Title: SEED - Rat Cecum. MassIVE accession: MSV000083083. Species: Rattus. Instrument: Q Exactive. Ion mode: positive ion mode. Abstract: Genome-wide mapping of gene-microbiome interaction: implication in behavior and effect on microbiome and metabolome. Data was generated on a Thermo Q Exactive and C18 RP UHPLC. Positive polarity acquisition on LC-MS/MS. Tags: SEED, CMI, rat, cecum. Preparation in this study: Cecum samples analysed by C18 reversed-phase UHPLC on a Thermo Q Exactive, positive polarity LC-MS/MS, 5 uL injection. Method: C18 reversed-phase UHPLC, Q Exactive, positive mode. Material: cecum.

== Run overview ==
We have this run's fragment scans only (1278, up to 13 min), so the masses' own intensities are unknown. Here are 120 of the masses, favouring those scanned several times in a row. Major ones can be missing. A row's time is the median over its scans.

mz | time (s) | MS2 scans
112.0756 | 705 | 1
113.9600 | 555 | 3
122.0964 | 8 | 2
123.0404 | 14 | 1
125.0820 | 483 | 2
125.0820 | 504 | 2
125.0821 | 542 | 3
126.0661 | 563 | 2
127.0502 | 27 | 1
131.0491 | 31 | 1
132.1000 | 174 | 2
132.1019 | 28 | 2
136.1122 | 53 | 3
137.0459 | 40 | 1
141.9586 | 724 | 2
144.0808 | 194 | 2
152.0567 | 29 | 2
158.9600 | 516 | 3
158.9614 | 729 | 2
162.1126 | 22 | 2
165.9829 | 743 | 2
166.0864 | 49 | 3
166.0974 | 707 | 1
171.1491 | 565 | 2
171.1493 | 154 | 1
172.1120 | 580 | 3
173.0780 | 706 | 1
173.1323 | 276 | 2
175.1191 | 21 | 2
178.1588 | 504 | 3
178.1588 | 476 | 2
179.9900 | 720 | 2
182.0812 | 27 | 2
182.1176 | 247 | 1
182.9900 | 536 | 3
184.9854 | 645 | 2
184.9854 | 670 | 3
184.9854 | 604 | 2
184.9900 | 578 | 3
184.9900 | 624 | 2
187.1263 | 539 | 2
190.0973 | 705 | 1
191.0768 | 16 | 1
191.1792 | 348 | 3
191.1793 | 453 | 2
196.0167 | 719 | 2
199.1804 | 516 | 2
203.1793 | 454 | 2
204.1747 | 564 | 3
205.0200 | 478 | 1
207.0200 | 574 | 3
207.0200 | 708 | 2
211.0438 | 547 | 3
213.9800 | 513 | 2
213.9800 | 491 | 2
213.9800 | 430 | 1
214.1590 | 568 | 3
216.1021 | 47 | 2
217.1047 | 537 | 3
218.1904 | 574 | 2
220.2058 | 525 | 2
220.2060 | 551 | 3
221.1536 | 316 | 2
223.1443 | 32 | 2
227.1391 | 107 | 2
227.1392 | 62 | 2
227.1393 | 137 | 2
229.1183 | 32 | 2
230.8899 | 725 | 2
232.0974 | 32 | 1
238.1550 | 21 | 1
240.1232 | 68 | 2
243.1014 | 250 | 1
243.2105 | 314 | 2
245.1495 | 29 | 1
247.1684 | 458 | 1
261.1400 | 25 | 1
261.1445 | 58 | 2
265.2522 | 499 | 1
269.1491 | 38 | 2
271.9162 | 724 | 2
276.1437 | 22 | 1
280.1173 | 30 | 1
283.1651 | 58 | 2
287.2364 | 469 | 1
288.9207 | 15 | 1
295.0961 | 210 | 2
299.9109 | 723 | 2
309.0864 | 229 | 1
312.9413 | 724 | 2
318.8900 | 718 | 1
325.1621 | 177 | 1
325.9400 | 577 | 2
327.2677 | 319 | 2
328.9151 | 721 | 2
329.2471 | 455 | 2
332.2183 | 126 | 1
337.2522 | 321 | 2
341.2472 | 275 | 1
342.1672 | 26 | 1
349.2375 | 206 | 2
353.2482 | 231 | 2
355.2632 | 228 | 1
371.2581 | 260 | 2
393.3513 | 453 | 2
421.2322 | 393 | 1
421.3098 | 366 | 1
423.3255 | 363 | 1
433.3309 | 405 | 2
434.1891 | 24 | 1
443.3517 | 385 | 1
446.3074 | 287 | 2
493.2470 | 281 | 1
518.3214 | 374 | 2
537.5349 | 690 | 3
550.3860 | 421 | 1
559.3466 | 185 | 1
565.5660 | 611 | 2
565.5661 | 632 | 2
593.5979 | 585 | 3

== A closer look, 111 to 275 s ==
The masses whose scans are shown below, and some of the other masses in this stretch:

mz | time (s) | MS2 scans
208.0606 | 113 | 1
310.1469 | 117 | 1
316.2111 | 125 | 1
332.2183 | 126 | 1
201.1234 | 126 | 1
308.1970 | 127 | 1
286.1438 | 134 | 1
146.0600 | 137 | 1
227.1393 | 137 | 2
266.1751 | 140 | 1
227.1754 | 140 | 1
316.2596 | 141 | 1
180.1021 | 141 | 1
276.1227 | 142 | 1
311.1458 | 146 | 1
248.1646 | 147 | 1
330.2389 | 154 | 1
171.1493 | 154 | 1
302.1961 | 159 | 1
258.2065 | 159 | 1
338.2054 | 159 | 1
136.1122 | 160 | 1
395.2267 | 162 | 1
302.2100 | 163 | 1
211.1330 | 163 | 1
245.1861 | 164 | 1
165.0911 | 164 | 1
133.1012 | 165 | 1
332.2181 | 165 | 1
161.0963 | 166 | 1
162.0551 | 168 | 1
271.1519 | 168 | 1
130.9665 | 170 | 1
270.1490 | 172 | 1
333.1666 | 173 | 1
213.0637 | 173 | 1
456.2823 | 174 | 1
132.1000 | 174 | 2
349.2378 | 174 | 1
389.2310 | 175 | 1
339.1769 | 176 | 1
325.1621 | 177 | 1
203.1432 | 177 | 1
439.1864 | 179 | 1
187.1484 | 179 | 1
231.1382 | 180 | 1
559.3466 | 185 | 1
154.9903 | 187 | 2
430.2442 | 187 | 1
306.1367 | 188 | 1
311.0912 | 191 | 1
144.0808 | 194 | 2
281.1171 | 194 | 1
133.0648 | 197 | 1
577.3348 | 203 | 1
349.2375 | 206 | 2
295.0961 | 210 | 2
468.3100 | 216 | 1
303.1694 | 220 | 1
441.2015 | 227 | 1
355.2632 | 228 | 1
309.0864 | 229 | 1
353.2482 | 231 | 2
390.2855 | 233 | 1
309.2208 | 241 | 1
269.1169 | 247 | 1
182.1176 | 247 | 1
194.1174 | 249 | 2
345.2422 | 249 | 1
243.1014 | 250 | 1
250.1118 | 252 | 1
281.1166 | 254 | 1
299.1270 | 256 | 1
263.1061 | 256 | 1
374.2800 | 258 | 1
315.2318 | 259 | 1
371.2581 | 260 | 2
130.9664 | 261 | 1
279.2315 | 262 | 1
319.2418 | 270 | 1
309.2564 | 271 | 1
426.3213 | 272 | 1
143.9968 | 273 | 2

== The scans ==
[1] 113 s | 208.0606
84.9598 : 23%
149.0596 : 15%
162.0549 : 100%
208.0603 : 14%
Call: Likely formula C10H9NO4 ([M+H]+, ion C10H10NO4+).
Peaks: 149.0596 C9H9O2+ (loss of CHNO2); 162.0549 C9H8NO2+ (loss of CH2O2); 208.0603 C10H10NO4+ (precursor)

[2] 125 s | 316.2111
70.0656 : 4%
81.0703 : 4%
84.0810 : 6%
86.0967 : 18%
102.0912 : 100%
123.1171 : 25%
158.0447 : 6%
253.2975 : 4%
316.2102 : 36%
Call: Likely formula C16H29NO5 ([M+H]+, ion C16H30NO5+). Class: Fatty Acyls.
Peaks: 84.0810 C5H10N+; 86.0967 C5H12N+; 102.0912 C5H12NO+; 123.1171 C9H15+ (loss of C7H15NO5); 158.0447 C6H8NO4+ (loss of C10H22O); 316.2102 C16H30NO5+ (precursor)
Ranked candidates for C16H29NO5 [M+H]+: 10% COC(=O)CCC(=O)OCCN1C(C)(C)CC(O)CC1(C)C; 4% CC1(C)CC(OC(=O)CCCC(=O)O)CC(C)(C)N1CCO (in silico); 4% COC(=O)CCC(=O)OC1CC(C)(C)N(CCO)C(C)(C)C1 (in silico); 82% other

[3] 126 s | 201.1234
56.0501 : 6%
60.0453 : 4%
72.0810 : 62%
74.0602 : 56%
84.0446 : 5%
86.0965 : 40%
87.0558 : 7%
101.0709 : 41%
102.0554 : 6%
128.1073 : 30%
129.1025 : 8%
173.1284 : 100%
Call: Composition C9H17N2O3+; not identified further. Class: Carboxylic acids and derivatives.
Peaks: 56.0501 C3H6N+ (loss of C6H11NO3); 60.0453 C2H6NO+ (loss of C7H11NO2); 72.0810 C4H10N+ (loss of C5H7NO3); 74.0602 C3H8NO+ (loss of C6H9NO2); 84.0446 C4H6NO+ (loss of C5H11NO2); 86.0965 C5H12N+ (loss of C4H5NO3); 87.0558 C3H7N2O+ (loss of C6H10O2); 101.0709 C4H9N2O+ (loss of C5H8O2); 102.0554 C4H8NO2+ (loss of C5H9NO); 128.1073 C7H14NO+ (loss of C2H3NO2); 129.1025 C6H13N2O+ (loss of C3H4O2); 173.1284 C8H17N2O2+ (loss of CO)

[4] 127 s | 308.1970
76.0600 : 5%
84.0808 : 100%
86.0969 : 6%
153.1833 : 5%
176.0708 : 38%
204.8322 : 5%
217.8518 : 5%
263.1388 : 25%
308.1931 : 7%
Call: Composition C16H26N3O3+; not identified further.
Peaks: 84.0808 C5H10N+; 86.0969 C5H12N+; 176.0708 C10H10NO2+ (loss of C6H16N2O); 263.1388 C14H19N2O3+ (loss of C2H7N); 308.1931 C16H26N3O3+ (precursor)

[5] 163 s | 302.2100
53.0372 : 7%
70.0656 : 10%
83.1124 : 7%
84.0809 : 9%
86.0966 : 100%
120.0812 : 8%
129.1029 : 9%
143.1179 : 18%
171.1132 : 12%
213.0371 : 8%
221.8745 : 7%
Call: Candidate ion formulas, none certain: C19H28NO2+ 0.22. Low-mass fragments fit 129.1029 C6H13N2O+, 120.0812 C8H10N+, 86.0966 C5H12N+, 84.0809 C5H10N+, 70.0656 C4H8N+.

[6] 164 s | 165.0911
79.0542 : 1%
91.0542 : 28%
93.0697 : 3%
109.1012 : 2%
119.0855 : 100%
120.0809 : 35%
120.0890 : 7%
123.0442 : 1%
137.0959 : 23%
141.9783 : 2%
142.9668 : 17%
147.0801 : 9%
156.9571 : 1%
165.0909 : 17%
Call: Mass differences fit CO to 137.0959, CH2O2 to 119.0855. Low-mass fragments fit 137.0959 C9H13O+, 120.0809 C8H10N+, 119.0855 C9H11+, 91.0542 C7H7+.

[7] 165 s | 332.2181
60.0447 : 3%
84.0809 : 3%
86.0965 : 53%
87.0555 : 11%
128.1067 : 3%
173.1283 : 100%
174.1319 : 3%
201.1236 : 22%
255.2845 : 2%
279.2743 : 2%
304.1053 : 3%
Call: Likely formula C15H29N3O5 ([M+H]+, ion C15H30N3O5+). Class: Carboxylic acids and derivatives.
Peaks: 86.0965 C5H12N+; 87.0555 C3H7N2O+; 173.1283 C8H17N2O2+ (loss of C7H13NO3); 201.1236 C9H17N2O3+ (loss of C6H13NO2)
Ranked candidates for C15H29N3O5 [M+H]+: 16% Ser-Ile-Ile, CCC(C)C(NC(=O)C(NC(=O)C(N)CO)C(C)CC)C(=O)O; 10% Ser-Ile-Leu, CCC(C)C(NC(=O)C(N)CO)C(=O)NC(CC(C)C)C(=O)O; 4% Ser-Leu-Leu, CC(C)CC(NC(=O)C(CC(C)C)NC(=O)C(N)CO)C(=O)O; 4% Ser-Leu-Ile, CCC(C)C(NC(=O)C(CC(C)C)NC(=O)C(N)CO)C(=O)O; 66% other

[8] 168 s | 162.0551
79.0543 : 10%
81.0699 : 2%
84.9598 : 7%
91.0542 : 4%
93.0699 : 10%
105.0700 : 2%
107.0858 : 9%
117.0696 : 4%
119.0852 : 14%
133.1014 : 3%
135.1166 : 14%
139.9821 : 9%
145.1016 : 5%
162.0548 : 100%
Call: Ion formula probably C9H8NO2+.

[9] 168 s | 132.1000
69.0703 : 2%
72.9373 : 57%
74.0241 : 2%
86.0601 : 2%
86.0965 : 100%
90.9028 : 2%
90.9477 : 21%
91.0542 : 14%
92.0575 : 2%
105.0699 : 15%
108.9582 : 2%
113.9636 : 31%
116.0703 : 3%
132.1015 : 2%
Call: Likely formula C6H13NO2 ([M+H]+, ion C6H14NO2+). Much of the strong signal is not assigned to this ion.

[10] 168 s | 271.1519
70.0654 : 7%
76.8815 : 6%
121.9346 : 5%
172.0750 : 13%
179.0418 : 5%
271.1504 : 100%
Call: Ion formula probably C17H20NO2+. What was isolated is the M+1 isotope of that ion.

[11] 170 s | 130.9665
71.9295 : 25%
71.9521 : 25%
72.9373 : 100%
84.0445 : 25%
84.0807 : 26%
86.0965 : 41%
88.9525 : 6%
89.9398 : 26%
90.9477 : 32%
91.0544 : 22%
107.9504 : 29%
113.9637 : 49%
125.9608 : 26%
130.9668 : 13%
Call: Likely iron adduct ion: FeC2H5NO2+.

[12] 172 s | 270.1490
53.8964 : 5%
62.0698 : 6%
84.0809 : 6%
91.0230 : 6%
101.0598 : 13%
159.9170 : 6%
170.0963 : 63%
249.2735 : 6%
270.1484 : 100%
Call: Likely formula C17H19NO2 ([M+H]+, ion C17H20NO2+).
Peaks: 84.0809 C5H10N+ (loss of C12H10O2); 101.0598 C5H9O2+ (loss of C12H11N); 170.0963 C12H12N+ (loss of C5H8O2); 270.1484 C17H20NO2+ (precursor)

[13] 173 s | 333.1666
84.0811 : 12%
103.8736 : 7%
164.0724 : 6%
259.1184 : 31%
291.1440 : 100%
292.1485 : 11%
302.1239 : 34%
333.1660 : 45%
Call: Candidate ion formulas, none certain: C15H29N2O2S2+ 0.25; C14H25N2O7+ 0.09. Mass differences fit CH5N to 302.1239. Low-mass fragments fit 84.0811 C5H10N+.

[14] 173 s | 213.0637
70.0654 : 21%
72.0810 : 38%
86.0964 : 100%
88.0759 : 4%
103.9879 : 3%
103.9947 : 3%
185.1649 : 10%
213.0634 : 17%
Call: Ion formula probably C10H10N2NaO2+. This ion alone may not settle the call. Much of the strong signal is not assigned to this ion.

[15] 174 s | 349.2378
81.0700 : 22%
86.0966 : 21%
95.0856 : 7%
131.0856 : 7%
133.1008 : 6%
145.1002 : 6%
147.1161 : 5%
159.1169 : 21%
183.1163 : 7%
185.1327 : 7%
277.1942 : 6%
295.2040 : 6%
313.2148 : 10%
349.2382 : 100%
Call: Candidate ion formulas, none certain: C22H29N4+ 0.21. Low-mass fragments fit 159.1169 C12H15+, 147.1161 C11H15+, 133.1008 C10H13+, 131.0856 C10H11+, 95.0856 C7H11+, 86.0966 C5H12N+, 81.0700 C6H9+.

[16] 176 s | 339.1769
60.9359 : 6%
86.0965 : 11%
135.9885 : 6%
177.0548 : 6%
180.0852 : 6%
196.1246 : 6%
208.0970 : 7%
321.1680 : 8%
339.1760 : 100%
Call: [M+H]+ of C14H22N6O4; best candidate, uncertain: CNC(C(=O)OCCOCn1cnc2c(=O)[nH]c(N)nc21)C(C)C.
Peaks: 86.0965 C5H12N+; 177.0548 C10H9O3+ (loss of C4H14N6O); 208.0970 C11H14NO3+ (loss of C3H9N5O); 321.1680 C14H21N6O3+ (loss of H2O); 339.1760 C14H23N6O4+ (precursor)
Ranked candidates for C14H22N6O4 [M+H]+: 68% CNC(C(=O)OCCOCn1cnc2c(=O)[nH]c(N)nc21)C(C)C; 32% other

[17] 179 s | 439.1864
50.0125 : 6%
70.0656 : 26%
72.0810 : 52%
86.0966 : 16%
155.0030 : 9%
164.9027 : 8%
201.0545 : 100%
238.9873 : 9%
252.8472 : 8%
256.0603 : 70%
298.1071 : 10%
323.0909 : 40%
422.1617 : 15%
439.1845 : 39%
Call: Likely formula C24H26N2O6 ([M+H]+, ion C24H27N2O6+).
Peaks: 70.0656 C4H8N+; 72.0810 C4H10N+; 86.0966 C5H12N+; 201.0545 C12H9O3+; 256.0603 C14H10NO4+ (loss of C10H17NO2); 298.1071 C17H16NO4+ (loss of C7H11NO2); 323.0909 C19H15O5+ (loss of C5H12N2O); 422.1617 C24H24NO6+ (loss of NH3); 439.1845 C24H27N2O6+ (precursor)

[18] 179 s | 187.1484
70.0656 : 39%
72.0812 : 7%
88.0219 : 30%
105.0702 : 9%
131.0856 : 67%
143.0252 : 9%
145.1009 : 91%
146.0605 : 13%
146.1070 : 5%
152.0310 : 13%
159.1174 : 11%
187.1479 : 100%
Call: Mass differences fit C2H4 to 159.1174, C3H6 to 145.1009, C4H8 to 131.0856. Low-mass fragments fit 159.1174 C12H15+, 145.1009 C11H13+, 131.0856 C10H11+, 105.0702 C8H9+.

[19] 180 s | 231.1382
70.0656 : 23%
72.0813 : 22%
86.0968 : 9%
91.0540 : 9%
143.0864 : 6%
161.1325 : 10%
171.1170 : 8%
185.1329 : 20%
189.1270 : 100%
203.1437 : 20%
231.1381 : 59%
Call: Mass differences fit CO to 203.1437, C2H2O to 189.1270, CH2O2 to 185.1329. Low-mass fragments fit 171.1170 C13H15+, 161.1325 C12H17+, 91.0540 C7H7+, 86.0968 C5H12N+, 72.0813 C4H10N+, 70.0656 C4H8N+.

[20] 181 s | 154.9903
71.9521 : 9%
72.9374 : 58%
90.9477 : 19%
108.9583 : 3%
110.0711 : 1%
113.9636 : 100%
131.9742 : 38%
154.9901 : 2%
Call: Reads as inorganic or metal-containing ion.

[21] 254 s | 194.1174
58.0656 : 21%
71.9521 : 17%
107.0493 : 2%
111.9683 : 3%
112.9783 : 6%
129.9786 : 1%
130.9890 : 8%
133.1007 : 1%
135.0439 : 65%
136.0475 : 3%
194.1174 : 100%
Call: Likely formula C11H16NO2 ([M]+, ion C11H16NO2+).
Peaks: 58.0656 C3H8N+ (loss of C8H8O2); 135.0439 C8H7O2+ (loss of C3H9N); 194.1174 C11H16NO2+ (precursor)
Ranked candidates for C11H16NO2 [M]+: 48% (4-carboxyphenyl)methyl-trimethylazanium, C[N+](C)(C)Cc1ccc(C(=O)O)cc1; 3% (3-carboxyphenyl)methyl-trimethylazanium, C[N+](C)(C)Cc1cccc(C(=O)O)c1; 49% other

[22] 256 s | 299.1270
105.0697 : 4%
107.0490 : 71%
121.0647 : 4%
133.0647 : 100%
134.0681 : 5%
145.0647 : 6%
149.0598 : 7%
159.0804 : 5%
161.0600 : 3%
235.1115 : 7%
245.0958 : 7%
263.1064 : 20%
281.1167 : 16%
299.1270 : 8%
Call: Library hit: Enterolactone; C18H18O4; [M+H]+; O=C1OCC(Cc2cccc(O)c2)C1Cc1cccc(O)c1. Compound class: Lignans, neolignans and related compounds > Furanoid lignans.
Peaks: 105.0697 C8H9+ (loss of C10H10O4); 107.0490 C7H7O+ (*Cc1cccc(O)c1); 121.0647 C8H9O+ (loss of C10H10O3); 133.0647 C9H9O+ (loss of C9H10O3); 145.0647 C10H9O+ (loss of C8H10O3); 149.0598 C9H9O2+ (loss of C9H10O2); 159.0804 C11H11O+ (loss of C7H8O3); 161.0600 C10H9O2+ (loss of C8H10O2); 235.1115 C17H15O+ (loss of CH2O2 + H2O); 245.0958 C18H13O+ (loss of 3 H2O); 263.1064 C18H15O2+ (loss of 2 H2O); 281.1167 C18H17O3+ (loss of H2O); 299.1270 C18H19O4+ (precursor)

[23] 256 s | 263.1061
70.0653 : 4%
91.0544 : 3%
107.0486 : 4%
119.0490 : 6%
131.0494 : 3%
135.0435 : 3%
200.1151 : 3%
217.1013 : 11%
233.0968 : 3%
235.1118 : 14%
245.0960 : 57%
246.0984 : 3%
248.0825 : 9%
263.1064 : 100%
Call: Elutes with scan 22, and together they fit one molecule, C18H18O4, as [M+H]+ there and [M+H-2H2O]+ here. So this ion is probably C18H15O2+.
Peaks: 91.0544 C7H7+ (loss of C11H8O2); 107.0486 C7H7O+ (loss of C11H8O); 119.0490 C8H7O+ (loss of C10H8O); 131.0494 C9H7O+ (loss of C9H8O); 135.0435 C8H7O2+ (loss of C10H8); 217.1013 C17H13+ (loss of CH2O2); 233.0968 C17H13O+ (loss of CH2O); 235.1118 C17H15O+ (loss of CO); 245.0960 C18H13O+ (loss of H2O); 248.0825 C17H12O2+•; 263.1064 C18H15O2+ (precursor)

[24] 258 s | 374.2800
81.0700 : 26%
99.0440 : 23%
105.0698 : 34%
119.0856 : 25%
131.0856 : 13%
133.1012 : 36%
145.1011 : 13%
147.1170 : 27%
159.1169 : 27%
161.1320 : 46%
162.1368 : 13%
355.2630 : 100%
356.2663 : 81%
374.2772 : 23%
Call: Low-mass fragments fit 161.1320 C12H17+, 159.1169 C12H15+, 147.1170 C11H15+, 145.1011 C11H13+, 133.1012 C10H13+, 131.0856 C10H11+, 119.0856 C9H11+, 105.0698 C8H9+, 99.0440 C5H7O2+, 81.0700 C6H9+.

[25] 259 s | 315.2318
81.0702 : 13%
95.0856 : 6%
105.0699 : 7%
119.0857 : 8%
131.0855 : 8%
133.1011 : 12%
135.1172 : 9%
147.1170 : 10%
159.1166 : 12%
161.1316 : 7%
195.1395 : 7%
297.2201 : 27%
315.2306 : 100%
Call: [M+H-H2O]+ of C21H32O3; best candidate, uncertain: 21-Hydroxypregnenolone, CC12CCC(O)CC1=CCC1C2CCC2(C)C(C(=O)CO)CCC12. Class: Steroids and steroid derivatives.
Peaks: 81.0702 C6H9+; 95.0856 C7H11+; 105.0699 C8H9+; 119.0857 C9H11+ (loss of C12H20O2); 131.0855 C10H11+ (loss of C11H20O2); 133.1011 C10H13+ (loss of C11H18O2); 135.1172 C10H15+ (loss of C11H16O2); 147.1170 C11H15+ (loss of C10H16O2); 159.1166 C12H15+ (loss of C9H16O2); 161.1316 C12H17+ (loss of C9H14O2); 297.2201 C21H29O+ (loss of H2O); 315.2306 C21H31O2+ (precursor)
Ranked candidates: 67% 21-Hydroxypregnenolone, CC12CCC(O)CC1=CCC1C2CCC2(C)C(C(=O)CO)CCC12 as [M+H-H2O]+; 6% 16-Dehydropregnenolone, CC(=O)C1=CCC2C3CC=C4CC(O)CCC4(C)C3CCC12C as [M+H]+; 4% 3alpha-Hydroxytibolone, C#CC1(O)CCC2C3C(C)CC4=C(CCC(O)C4)C3CCC21C as [M+H]+; 23% other

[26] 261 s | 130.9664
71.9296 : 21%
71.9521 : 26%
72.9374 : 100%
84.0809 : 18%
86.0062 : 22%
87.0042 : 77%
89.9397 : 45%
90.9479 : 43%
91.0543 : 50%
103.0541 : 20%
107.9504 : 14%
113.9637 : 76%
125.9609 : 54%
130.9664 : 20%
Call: Reads as inorganic or metal-containing ion.

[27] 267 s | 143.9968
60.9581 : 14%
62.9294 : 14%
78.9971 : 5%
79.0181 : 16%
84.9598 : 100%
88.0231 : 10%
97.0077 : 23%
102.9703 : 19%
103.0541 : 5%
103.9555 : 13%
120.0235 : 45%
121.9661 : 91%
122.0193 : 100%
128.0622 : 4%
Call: Reads as inorganic or metal-containing ion. This scan alone may not settle the call.

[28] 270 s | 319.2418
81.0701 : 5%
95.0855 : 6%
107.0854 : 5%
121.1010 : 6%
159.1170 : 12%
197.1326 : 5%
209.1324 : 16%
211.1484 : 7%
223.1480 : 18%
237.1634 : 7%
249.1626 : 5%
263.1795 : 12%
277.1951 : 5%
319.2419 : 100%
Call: Ion formula probably C24H31+.
Peaks: 81.0701 C6H9+; 95.0855 C7H11+; 107.0854 C8H11+; 121.1010 C9H13+ (loss of C15H18); 159.1170 C12H15+ (loss of C12H16); 197.1326 C15H17+ (loss of C9H14); 209.1324 C16H17+ (loss of C8H14); 211.1484 C16H19+ (loss of C8H12); 223.1480 C17H19+ (loss of C7H12); 237.1634 C18H21+ (loss of C6H10); 249.1626 C19H21+ (loss of C5H10); 263.1795 C20H23+ (loss of C4H8); 277.1951 C21H25+ (loss of C3H6); 319.2419 C24H31+ (precursor)

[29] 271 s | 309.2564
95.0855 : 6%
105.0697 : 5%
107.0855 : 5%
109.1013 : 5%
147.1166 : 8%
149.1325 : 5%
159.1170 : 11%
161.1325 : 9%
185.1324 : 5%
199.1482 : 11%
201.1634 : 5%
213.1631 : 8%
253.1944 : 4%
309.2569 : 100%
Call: Ion formula probably C23H33+. This ion alone may not settle the call.
Peaks: 95.0855 C7H11+; 105.0697 C8H9+; 107.0855 C8H11+; 109.1013 C8H13+; 147.1166 C11H15+ (loss of C12H18); 149.1325 C11H17+ (loss of C12H16); 159.1170 C12H15+ (loss of C11H18); 161.1325 C12H17+ (loss of C11H16); 185.1324 C14H17+ (loss of C9H16); 199.1482 C15H19+ (loss of C8H14); 201.1634 C15H21+ (loss of C8H12); 213.1631 C16H21+ (loss of C7H12); 253.1944 C19H25+ (loss of C4H8); 309.2569 C23H33+ (precursor)

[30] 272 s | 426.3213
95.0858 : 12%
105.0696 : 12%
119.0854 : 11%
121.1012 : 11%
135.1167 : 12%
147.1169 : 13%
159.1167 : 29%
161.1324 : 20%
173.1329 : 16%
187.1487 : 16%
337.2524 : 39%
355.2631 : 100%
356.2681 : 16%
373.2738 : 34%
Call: [M+NH4]+ of C24H40O5, probably Muricholic acid, CC(CCC(=O)O)C1CCC2C3C(O)C(O)C4CC(O)CCC4(C)C3CCC12C. Class: Steroids and steroid derivatives.
Peaks: 95.0858 C7H11+; 105.0696 C8H9+; 119.0854 C9H11+; 121.1012 C9H13+; 135.1167 C10H15+; 147.1169 C11H15+; 159.1167 C12H15+; 161.1324 C12H17+; 173.1329 C13H17+; 187.1487 C14H19+; 337.2524 C24H33O+; 355.2631 C24H35O2+; 373.2738 C24H37O3+ (loss of 2 H2O + NH3)
Ranked candidates for C24H40O5 [M+NH4]+: 73% Muricholic acid, CC(CCC(=O)O)C1CCC2C3C(O)C(O)C4CC(O)CCC4(C)C3CCC12C; 5% CC(CCC(=O)O)C1CCC2C3C(O)CC4CC(O)CCC4(C)C3C(O)CC12C; 22% other

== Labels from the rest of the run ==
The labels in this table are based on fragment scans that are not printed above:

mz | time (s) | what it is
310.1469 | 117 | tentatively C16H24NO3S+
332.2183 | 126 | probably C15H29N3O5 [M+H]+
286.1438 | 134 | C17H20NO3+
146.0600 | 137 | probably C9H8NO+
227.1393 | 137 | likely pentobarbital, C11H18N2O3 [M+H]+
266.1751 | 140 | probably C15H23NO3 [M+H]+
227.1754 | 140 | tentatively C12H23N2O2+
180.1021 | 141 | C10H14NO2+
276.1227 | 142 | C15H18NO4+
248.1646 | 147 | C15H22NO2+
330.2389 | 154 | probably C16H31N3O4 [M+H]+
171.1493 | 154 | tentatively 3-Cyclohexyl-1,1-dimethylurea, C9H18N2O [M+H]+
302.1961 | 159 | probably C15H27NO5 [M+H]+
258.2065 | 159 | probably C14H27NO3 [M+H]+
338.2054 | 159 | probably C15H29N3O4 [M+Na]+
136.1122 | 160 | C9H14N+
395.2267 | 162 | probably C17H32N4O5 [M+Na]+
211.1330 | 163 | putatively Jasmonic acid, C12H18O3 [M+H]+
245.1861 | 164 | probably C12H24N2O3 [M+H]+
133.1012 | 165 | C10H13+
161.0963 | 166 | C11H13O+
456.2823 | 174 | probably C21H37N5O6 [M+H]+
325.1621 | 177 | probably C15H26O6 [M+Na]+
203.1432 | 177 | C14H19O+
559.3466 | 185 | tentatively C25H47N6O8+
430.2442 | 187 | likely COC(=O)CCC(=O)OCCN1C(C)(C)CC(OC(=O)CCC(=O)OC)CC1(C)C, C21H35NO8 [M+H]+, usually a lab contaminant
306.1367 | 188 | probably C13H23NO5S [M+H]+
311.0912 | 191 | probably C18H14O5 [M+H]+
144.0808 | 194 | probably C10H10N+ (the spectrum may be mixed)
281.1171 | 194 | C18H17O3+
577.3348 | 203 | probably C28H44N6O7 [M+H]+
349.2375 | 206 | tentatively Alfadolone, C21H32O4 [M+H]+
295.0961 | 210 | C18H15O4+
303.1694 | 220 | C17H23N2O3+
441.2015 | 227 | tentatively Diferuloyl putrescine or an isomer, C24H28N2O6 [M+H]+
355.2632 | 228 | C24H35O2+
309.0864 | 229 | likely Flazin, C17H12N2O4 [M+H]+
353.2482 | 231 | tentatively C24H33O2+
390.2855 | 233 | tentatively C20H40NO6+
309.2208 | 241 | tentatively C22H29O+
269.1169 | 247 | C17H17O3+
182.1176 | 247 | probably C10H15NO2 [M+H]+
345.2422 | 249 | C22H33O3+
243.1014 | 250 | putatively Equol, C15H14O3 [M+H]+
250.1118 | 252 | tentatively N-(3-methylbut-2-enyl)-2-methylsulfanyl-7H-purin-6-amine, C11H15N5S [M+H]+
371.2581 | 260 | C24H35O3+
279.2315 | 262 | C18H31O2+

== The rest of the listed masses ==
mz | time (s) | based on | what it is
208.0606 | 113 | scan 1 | probably C10H9NO4 [M+H]+
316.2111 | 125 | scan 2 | probably C16H29NO5 [M+H]+
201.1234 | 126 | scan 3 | C9H17N2O3+
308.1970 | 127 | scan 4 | C16H26N3O3+
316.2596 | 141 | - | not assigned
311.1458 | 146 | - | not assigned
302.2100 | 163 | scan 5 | not assigned
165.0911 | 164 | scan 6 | not assigned
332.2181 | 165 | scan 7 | probably C15H29N3O5 [M+H]+
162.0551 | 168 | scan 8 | tentatively C9H8NO2+
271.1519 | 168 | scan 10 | perhaps an isotope peak of C17H20NO2+
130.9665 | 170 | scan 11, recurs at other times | probably an iron adduct ion (perhaps background, or a peak's tail)
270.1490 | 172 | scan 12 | probably C17H19NO2 [M+H]+
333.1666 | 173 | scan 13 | not assigned
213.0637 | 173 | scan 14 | tentatively C10H10N2NaO2+ (the spectrum may be mixed)
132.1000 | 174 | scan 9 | probably C6H13NO2 [M+H]+ (the spectrum may be mixed)
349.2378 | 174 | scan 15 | not assigned
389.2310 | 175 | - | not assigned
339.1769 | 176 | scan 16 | tentatively CNC(C(=O)OCCOCn1cnc2c(=O)[nH]c(N)nc21)C(C)C, C14H22N6O4 [M+H]+
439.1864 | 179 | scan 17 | probably C24H26N2O6 [M+H]+
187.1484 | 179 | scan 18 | not assigned
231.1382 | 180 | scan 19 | not assigned
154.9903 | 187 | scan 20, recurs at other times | probably an inorganic or metal-containing ion (perhaps background, or a peak's tail)
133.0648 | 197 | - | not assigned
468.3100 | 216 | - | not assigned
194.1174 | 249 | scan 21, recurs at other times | probably C11H16NO2 [M]+ (perhaps background, or a peak's tail)
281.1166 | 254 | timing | probably [M+H-H2O]+ of the molecule that gives 299.1270 (putatively Enterolactone)
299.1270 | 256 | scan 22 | putatively Enterolactone, C18H18O4 [M+H]+
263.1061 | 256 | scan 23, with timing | probably [M+H-2H2O]+ of the molecule that gives 299.1270 (putatively Enterolactone)
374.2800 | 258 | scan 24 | not assigned
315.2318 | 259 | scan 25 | tentatively 21-Hydroxypregnenolone, C21H32O3 [M+H-H2O]+
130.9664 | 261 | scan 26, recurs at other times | probably an inorganic or metal-containing ion (perhaps background, or a peak's tail)
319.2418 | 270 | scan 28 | tentatively C24H31+
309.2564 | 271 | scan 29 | tentatively C23H33+
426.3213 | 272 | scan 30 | likely Muricholic acid, C24H40O5 [M+NH4]+
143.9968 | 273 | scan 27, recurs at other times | probably an inorganic or metal-containing ion (perhaps background, or a peak's tail)

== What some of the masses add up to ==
- At 256 s, 3 masses probably come from one molecule, putatively Enterolactone (C18H18O4): 299.1270 [M+H]+, 281.1166 [M+H-H2O]+ and 263.1061 [M+H-2H2O]+.